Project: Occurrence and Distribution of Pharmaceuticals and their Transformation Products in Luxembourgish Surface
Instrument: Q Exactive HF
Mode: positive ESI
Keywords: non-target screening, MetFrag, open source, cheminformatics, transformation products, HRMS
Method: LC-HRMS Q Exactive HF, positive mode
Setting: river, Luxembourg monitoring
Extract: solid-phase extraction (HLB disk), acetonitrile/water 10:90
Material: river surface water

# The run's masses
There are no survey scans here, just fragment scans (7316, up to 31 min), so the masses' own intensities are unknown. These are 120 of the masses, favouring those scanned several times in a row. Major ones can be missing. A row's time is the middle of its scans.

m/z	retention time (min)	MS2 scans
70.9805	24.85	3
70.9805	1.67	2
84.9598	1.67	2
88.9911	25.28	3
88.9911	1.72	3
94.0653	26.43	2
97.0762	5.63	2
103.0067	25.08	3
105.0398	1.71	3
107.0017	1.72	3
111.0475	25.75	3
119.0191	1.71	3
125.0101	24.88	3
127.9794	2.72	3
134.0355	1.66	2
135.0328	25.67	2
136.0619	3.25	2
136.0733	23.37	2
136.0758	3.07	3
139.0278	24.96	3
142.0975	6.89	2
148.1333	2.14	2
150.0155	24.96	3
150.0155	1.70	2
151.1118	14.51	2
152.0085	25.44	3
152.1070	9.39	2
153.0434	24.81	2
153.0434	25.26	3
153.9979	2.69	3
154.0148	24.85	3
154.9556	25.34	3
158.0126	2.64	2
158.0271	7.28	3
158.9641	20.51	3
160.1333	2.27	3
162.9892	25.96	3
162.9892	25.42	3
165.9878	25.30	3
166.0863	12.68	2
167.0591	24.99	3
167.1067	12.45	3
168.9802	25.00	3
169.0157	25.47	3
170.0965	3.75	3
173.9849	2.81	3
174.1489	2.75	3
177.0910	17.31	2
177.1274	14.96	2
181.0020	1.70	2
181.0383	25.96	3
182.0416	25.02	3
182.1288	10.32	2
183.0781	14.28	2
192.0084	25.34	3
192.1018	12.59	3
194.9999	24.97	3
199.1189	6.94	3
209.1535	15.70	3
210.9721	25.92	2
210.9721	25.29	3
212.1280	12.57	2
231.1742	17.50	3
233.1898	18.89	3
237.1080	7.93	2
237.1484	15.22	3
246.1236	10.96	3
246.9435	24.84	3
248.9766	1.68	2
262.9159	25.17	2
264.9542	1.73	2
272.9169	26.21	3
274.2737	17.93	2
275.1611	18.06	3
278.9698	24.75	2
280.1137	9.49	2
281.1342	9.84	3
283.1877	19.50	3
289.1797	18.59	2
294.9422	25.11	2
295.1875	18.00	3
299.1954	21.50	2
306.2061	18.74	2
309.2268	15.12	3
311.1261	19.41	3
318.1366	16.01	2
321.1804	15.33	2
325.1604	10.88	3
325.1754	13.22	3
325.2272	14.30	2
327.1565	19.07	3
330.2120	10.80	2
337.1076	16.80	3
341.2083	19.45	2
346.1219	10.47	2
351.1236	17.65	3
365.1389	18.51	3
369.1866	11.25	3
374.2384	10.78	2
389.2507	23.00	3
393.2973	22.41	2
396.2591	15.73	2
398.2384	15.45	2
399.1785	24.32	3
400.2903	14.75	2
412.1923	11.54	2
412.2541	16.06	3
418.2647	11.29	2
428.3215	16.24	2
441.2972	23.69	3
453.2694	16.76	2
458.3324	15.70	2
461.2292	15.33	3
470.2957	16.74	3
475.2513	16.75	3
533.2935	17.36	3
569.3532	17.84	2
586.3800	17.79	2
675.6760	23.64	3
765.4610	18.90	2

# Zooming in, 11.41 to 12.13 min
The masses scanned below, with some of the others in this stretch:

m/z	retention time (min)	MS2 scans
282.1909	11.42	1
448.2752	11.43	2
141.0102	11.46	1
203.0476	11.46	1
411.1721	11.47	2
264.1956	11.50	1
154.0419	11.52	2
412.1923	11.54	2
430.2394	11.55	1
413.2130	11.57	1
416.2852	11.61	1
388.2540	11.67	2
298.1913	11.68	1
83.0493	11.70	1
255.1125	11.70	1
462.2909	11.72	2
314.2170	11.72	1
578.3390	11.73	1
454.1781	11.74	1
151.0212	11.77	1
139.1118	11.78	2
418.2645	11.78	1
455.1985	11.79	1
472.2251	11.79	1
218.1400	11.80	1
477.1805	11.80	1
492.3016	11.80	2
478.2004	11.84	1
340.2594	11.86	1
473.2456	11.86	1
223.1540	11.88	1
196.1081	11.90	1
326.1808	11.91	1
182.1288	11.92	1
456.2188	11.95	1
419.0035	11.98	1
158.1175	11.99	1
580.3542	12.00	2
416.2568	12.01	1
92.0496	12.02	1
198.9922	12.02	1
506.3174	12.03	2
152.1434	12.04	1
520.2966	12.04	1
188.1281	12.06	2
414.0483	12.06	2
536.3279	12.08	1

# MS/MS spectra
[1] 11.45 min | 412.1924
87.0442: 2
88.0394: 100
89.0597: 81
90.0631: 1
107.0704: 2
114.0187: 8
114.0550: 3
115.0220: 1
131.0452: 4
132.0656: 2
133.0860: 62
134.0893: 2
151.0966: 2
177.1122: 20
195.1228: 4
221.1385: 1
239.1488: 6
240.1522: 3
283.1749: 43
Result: Tentative formulas, best first: C15H30N3O10+ 0.76. If C15H30N3O10+: fragments: 283.1749 C12H27O7+, 239.1488 C10H23O6+, 195.1228 C8H19O5+, 177.1122 C8H17O4+, 133.0860 C6H13O3+, 131.0452 C4H7N2O3+, 114.0187 C4H4NO3+, 89.0597 C4H9O2+, 88.0394 C3H6NO2+. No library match.

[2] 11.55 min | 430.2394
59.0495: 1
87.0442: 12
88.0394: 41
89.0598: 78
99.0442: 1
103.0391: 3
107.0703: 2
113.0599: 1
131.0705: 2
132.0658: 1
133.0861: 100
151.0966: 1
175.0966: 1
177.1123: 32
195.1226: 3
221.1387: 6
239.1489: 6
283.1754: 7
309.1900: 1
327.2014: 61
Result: By mass alone: 133.0861 C6H13O3+, 89.0598 C4H9O2+, 88.0394 C3H6NO2+, 87.0442 C4H7O2+. Often a marker: 133.0861 (polyethylene glycol unit), 89.0598 (polyethylene glycol unit); isomers are possible. Formula: undetermined. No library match.

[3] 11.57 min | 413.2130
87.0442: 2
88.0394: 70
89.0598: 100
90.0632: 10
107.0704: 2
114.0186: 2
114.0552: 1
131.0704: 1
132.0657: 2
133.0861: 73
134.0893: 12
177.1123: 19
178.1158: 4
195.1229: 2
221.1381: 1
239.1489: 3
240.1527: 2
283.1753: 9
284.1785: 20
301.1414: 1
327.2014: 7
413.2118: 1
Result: Tentative composition C16H33N2O10+.
Chance of each structure for C16H32N2O10 [M+H]+:
  NC(=O)NC(=O)OCCOCCOCCOCCOCCOCCOCCO (in silico) 0.16
  none of these 0.84
Annotated peaks:
  88.0394 C3H6NO2+
  89.0598 C4H9O2+
  133.0861 C6H13O3+
  177.1123 C8H17O4+
  283.1753 C12H27O7+
  327.2014 C14H31O8+ (loss of C2H2N2O2)
  413.2118 C16H33N2O10+ (precursor)

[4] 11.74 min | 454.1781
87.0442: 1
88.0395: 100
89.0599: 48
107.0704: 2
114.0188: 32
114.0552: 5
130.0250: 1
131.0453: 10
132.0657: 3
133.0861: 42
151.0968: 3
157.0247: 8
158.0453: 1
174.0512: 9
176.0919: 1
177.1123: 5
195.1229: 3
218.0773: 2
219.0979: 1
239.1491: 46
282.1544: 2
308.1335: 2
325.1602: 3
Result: By mass alone: 133.0861 C6H13O3+, 114.0188 C4H4NO3+, 89.0599 C4H9O2+, 88.0395 C3H6NO2+. Often a marker: 133.0861 (polyethylene glycol unit), 89.0599 (polyethylene glycol unit); isomers are possible. Formula: undetermined. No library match.

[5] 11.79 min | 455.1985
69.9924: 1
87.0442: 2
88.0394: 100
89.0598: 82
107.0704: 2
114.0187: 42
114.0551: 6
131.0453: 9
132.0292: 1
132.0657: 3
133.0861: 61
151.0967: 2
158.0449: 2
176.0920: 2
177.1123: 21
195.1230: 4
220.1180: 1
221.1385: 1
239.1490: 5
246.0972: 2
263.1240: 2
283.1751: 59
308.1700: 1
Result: By mass alone: 133.0861 C6H13O3+, 114.0551 C5H8NO2+, 114.0187 C4H4NO3+, 89.0598 C4H9O2+, 88.0394 C3H6NO2+. Often a marker: 133.0861 (polyethylene glycol unit), 89.0598 (polyethylene glycol unit); isomers are possible. Tentative formulas, best first: C16H31N4O11+ 0.23. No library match.

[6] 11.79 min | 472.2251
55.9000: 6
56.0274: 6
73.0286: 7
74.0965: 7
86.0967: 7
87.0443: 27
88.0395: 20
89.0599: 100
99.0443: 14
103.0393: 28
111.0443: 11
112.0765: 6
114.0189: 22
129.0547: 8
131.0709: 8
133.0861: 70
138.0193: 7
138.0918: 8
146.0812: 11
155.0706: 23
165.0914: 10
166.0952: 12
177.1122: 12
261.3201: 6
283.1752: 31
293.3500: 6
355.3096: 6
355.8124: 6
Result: By mass alone: 155.0706 C8H11O3+, 146.0812 C6H12NO3+, 138.0918 C8H12NO+, 133.0861 C6H13O3+, 131.0709 C6H11O3+, 129.0547 C6H9O3+, 114.0189 C4H4NO3+, 112.0765 C6H10NO+, 111.0443 C6H7O2+, 103.0393 C4H7O3+, 99.0443 C5H7O2+, 89.0599 C4H9O2+, 88.0395 C3H6NO2+, 87.0443 C4H7O2+, 86.0967 C5H12N+, 74.0965 C4H12N+, 73.0286 C3H5O2+. Often a marker: 133.0861 (polyethylene glycol unit), 89.0599 (polyethylene glycol unit); isomers are possible. Formula: undetermined. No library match.

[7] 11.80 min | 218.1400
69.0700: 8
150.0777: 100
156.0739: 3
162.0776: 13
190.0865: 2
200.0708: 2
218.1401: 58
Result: Ion C11H16N5+, likely [M+H]+ of C11H15N5; structure open.
Chance of each structure for C11H15N5 [M+H]+:
  9-methyl-N-(3-methylbut-2-enyl)purin-6-amine, CC(C)=CCNc1ncnc2c1ncn2C 0.38
  CC(C)=CCNc1ncnc2c1cnn2C 0.17
  N-methyl-N-(3-methylbut-2-enyl)-7H-purin-6-amine, CC(C)=CCN(C)c1ncnc2nc[nH]c12 0.04
  7-methyl-N-(3-methylbut-2-enyl)purin-6-amine, CC(C)=CCNc1ncnc2ncn(C)c12 0.03
  none of these 0.38
Annotated peaks:
  69.0700 C5H9+
  150.0777 C6H8N5+ (loss of C5H8)
  162.0776 C7H8N5+ (loss of C4H8)
  218.1401 C11H16N5+ (precursor)

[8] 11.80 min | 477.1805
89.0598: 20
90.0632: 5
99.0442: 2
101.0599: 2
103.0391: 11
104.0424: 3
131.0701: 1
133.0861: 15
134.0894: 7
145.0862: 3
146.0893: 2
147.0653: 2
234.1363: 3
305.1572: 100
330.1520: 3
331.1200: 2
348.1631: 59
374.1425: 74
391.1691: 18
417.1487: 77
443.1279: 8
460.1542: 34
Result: Precursor loses NH3 to 460.1542. Tentative formulas, best first: C22H29N4O6S+ 0.68; C16H30N4NaO11+ 0.24. If C22H29N4O6S+: assigned ions: 460.1542 C22H26N3O6S+, 417.1487 C21H25N2O5S+, 391.1691 C20H27N2O4S+, 374.1425 C20H24NO4S+, 348.1631 C19H26NO3S+, 305.1572 C18H25O2S+, 103.0391 C4H7O3+. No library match.

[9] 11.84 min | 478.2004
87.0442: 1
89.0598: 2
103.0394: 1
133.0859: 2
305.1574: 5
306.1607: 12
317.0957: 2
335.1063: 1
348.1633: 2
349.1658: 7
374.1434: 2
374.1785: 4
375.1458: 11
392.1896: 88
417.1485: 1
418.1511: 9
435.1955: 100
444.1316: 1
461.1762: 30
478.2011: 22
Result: Precursor loses HNCO to 435.1955. Tentative formulas, best first: C23H32N3O6S+ 0.88. If C23H32N3O6S+: fragments: 461.1762 C23H29N2O6S+, 435.1955 C22H31N2O5S+, 392.1896 C21H30NO4S+, 349.1658 C19H25O6+, 306.1607 C19H20N3O+, 305.1574 C18H25O2S+. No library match.

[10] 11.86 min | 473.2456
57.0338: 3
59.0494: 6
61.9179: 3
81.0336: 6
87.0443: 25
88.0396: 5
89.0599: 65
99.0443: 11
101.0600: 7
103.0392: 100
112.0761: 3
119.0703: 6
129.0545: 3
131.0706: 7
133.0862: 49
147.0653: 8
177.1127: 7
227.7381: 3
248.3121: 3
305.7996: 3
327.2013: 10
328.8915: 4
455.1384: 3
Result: By mass alone: 133.0862 C6H13O3+, 131.0706 C6H11O3+, 119.0703 C5H11O3+, 103.0392 C4H7O3+, 101.0600 C5H9O2+, 99.0443 C5H7O2+, 89.0599 C4H9O2+, 88.0396 C3H6NO2+, 87.0443 C4H7O2+, 81.0336 C5H5O+, 59.0494 C3H7O+. Often a marker: 133.0862 (polyethylene glycol unit), 89.0599 (polyethylene glycol unit); isomers are possible. Tentative formulas, best first: C17H37N4O11+ 0.25. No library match.

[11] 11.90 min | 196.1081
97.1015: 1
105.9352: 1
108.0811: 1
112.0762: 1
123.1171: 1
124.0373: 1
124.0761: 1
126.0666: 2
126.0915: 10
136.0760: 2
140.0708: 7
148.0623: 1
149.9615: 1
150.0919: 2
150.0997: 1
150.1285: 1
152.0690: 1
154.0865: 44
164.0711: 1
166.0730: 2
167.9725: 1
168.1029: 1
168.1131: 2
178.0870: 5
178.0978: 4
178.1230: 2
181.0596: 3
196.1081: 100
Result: Ion C9H14N3O2+, likely [M+H]+ of C9H13N3O2; structure open.
Annotated peaks:
  126.0915 C7H12NO+ (loss of C2H2N2O)
  140.0708 C7H10NO2+ (loss of C2H4N2)
  154.0865 C8H12NO2+ (loss of CH2N2)
  168.1131 C8H14N3O+ (loss of CO)
  178.0978 C9H12N3O+ (loss of H2O)
  196.1081 C9H14N3O2+ (precursor)

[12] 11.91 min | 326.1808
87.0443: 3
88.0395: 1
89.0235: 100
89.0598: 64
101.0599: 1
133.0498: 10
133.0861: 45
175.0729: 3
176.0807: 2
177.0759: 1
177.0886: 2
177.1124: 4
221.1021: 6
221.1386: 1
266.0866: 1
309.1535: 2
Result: Likely 1,3,6,9,12,15,18-heptaoxacycloicosan-2-one, O=C1OCCOCCOCCOCCOCCOCCO1 (C13H24O8, [M+NH4]+).
Chance of each structure for C13H24O8 [M+NH4]+:
  1,3,6,9,12,15,18-heptaoxacycloicosan-2-one, O=C1OCCOCCOCCOCCOCCOCCO1 0.73
  none of these 0.27
Annotated peaks:
  89.0235 C3H5O3+
  89.0598 C4H9O2+
  133.0498 C5H9O4+
  133.0861 C6H13O3+
  177.1124 C8H17O4+
  221.1021 C9H17O6+

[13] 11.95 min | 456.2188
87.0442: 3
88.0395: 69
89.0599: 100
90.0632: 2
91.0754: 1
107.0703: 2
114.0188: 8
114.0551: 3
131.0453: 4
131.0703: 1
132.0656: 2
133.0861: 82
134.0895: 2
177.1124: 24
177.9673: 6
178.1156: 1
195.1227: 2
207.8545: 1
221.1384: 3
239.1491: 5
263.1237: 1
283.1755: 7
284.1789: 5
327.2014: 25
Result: Tentative formulas, best first: C17H34N3O11+ 0.76. If C17H34N3O11+: fragments: 327.2014 C14H31O8+, 283.1755 C12H27O7+, 239.1491 C10H23O6+, 177.1124 C8H17O4+, 133.0861 C6H13O3+, 114.0188 C4H4NO3+, 89.0599 C4H9O2+, 88.0395 C3H6NO2+. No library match.

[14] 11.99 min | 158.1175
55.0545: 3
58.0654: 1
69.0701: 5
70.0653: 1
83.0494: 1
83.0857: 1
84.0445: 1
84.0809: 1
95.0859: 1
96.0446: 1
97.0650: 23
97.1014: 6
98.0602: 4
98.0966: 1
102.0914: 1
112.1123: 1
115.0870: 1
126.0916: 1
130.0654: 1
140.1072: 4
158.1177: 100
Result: Composition C8H16NO2+; not identified further.
Annotated peaks:
  55.0545 C4H7+
  69.0701 C5H9+ (loss of C3H7NO2)
  70.0653 C4H8N+ (loss of C4H8O2)
  83.0857 C6H11+ (loss of C2H5NO2)
  97.0650 C6H9O+ (loss of C2H7NO)
  97.1014 C7H13+ (loss of CH3NO2)
  98.0602 C5H8NO+ (loss of C3H8O)
  98.0966 C6H12N+ (loss of C2H4O2)
  112.1123 C7H14N+ (loss of CH2O2)
  126.0916 C7H12NO+ (loss of CH4O)
  140.1072 C8H14NO+ (loss of H2O)
  158.1177 C8H16NO2+ (precursor)

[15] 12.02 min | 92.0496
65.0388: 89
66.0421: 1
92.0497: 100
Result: Composition C6H6N+; not identified further. May be an in-source fragment.
Annotated peaks:
  65.0388 C5H5+ (loss of HCN)
  92.0497 C6H6N+ (precursor)

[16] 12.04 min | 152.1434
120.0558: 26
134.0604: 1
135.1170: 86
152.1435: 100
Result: Composition C10H18N+; not identified further. Class: Organonitrogen compounds.
Annotated peaks:
  135.1170 C10H15+ (loss of NH3)
  152.1435 C10H18N+ (precursor)

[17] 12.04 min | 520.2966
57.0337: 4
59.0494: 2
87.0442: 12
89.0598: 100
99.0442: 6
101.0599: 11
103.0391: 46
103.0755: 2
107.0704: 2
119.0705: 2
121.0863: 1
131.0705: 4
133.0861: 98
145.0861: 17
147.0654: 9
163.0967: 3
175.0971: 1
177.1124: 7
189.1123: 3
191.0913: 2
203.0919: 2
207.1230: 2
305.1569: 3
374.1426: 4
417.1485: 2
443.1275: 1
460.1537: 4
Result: Ion C21H46NO13+, likely [M+NH4]+ of C21H42O13; structure open.
Annotated peaks:
  87.0442 C4H7O2+
  89.0598 C4H9O2+
  99.0442 C5H7O2+
  101.0599 C5H9O2+
  103.0391 C4H7O3+
  131.0705 C6H11O3+
  133.0861 C6H13O3+
  145.0861 C7H13O3+
  147.0654 C6H11O4+
  177.1124 C8H17O4+

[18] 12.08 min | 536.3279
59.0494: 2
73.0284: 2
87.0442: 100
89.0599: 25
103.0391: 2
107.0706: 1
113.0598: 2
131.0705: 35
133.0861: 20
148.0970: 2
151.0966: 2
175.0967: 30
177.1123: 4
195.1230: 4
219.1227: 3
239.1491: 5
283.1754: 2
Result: By mass alone: 133.0861 C6H13O3+, 131.0705 C6H11O3+, 89.0599 C4H9O2+, 87.0442 C4H7O2+. Often a marker: 133.0861 (polyethylene glycol unit), 89.0599 (polyethylene glycol unit); isomers are possible. Tentative formulas, best first: C26H52NO6P2+ 0.09. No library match.

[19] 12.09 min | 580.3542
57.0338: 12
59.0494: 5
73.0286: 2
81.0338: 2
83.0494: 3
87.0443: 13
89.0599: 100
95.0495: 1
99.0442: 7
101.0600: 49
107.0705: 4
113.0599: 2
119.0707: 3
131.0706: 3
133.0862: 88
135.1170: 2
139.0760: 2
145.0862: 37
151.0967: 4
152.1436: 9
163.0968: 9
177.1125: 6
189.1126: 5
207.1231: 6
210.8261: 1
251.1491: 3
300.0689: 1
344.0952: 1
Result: Ion C24H54NO14+, likely [M+NH4]+ of C24H50O14; structure open.
Chance of each structure for C24H50O14 [M+NH4]+:
  OCCOCCOCCOCCOCC(O)COCCOCC(O)COCCOCCOCCOCCO (in silico) 0.12
  none of these 0.88
Annotated peaks:
  57.0338 C3H5O+
  59.0494 C3H7O+
  87.0443 C4H7O2+
  89.0599 C4H9O2+
  99.0442 C5H7O2+
  101.0600 C5H9O2+
  133.0862 C6H13O3+
  145.0862 C7H13O3+
  151.0967 C6H15O4+
  152.1436 C10H18N+
  163.0968 C7H15O4+
  177.1125 C8H17O4+
  189.1126 C9H17O4+
  207.1231 C9H19O5+

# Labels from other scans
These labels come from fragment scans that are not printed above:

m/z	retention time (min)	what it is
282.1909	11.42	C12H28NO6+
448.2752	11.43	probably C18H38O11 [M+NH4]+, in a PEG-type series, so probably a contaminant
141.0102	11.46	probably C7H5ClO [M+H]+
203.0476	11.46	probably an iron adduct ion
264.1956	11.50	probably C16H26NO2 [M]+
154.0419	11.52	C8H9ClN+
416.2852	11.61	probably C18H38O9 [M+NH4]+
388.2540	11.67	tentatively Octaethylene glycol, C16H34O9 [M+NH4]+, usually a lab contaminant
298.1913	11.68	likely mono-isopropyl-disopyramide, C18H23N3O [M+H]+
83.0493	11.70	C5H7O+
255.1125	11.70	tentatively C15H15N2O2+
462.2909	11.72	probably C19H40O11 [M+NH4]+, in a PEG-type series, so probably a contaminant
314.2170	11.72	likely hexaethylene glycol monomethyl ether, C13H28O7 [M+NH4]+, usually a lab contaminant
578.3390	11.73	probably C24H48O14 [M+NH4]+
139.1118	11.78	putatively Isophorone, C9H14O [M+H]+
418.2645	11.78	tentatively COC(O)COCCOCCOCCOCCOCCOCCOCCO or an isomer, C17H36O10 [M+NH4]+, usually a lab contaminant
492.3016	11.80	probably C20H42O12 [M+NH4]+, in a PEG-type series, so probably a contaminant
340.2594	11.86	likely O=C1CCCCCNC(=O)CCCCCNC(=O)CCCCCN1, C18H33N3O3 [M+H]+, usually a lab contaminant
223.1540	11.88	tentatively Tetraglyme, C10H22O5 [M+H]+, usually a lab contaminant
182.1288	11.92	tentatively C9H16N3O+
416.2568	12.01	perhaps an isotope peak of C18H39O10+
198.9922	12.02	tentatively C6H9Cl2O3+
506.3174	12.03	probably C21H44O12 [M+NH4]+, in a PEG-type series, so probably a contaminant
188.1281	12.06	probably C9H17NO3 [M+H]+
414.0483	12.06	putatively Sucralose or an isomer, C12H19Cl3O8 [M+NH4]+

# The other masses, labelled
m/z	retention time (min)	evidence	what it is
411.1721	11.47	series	likely a PEG-type polymer or detergent, in a series 44.026 Da apart in neutral mass
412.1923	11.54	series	likely a PEG-type polymer or detergent, in a series 44.026 Da apart in neutral mass
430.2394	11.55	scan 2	unknown
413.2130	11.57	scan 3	tentatively C16H33N2O10+
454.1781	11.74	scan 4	unknown
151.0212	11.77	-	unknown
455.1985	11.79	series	likely a PEG-type polymer or detergent, in a series 44.026 Da apart in neutral mass
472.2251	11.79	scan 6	unknown
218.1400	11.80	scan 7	probably C11H15N5 [M+H]+
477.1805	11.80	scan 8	unknown
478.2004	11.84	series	likely a PEG-type polymer or detergent, in a series 44.026 Da apart in neutral mass
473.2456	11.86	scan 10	unknown
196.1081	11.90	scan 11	probably C9H13N3O2 [M+H]+
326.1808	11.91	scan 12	likely 1,3,6,9,12,15,18-heptaoxacycloicosan-2-one, C13H24O8 [M+NH4]+, usually a lab contaminant
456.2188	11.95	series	likely a PEG-type polymer or detergent, in a series 44.026 Da apart in neutral mass
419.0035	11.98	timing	probably [M+Na]+ of the molecule that gives 414.0483 (putatively Sucralose or an isomer)
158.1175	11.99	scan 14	C8H16NO2+
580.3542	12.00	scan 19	probably C24H50O14 [M+NH4]+, in a PEG-type series, so probably a contaminant
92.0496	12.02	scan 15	C6H6N+
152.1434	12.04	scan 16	C10H18N+
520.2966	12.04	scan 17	probably C21H42O13 [M+NH4]+
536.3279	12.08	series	likely a PEG-type polymer or detergent, in a series 44.026 Da apart in neutral mass

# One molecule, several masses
- At 12.06 min, 2 masses probably come from one molecule, putatively Sucralose or an isomer (C12H19Cl3O8): 414.0483 [M+NH4]+ and 419.0035 [M+Na]+.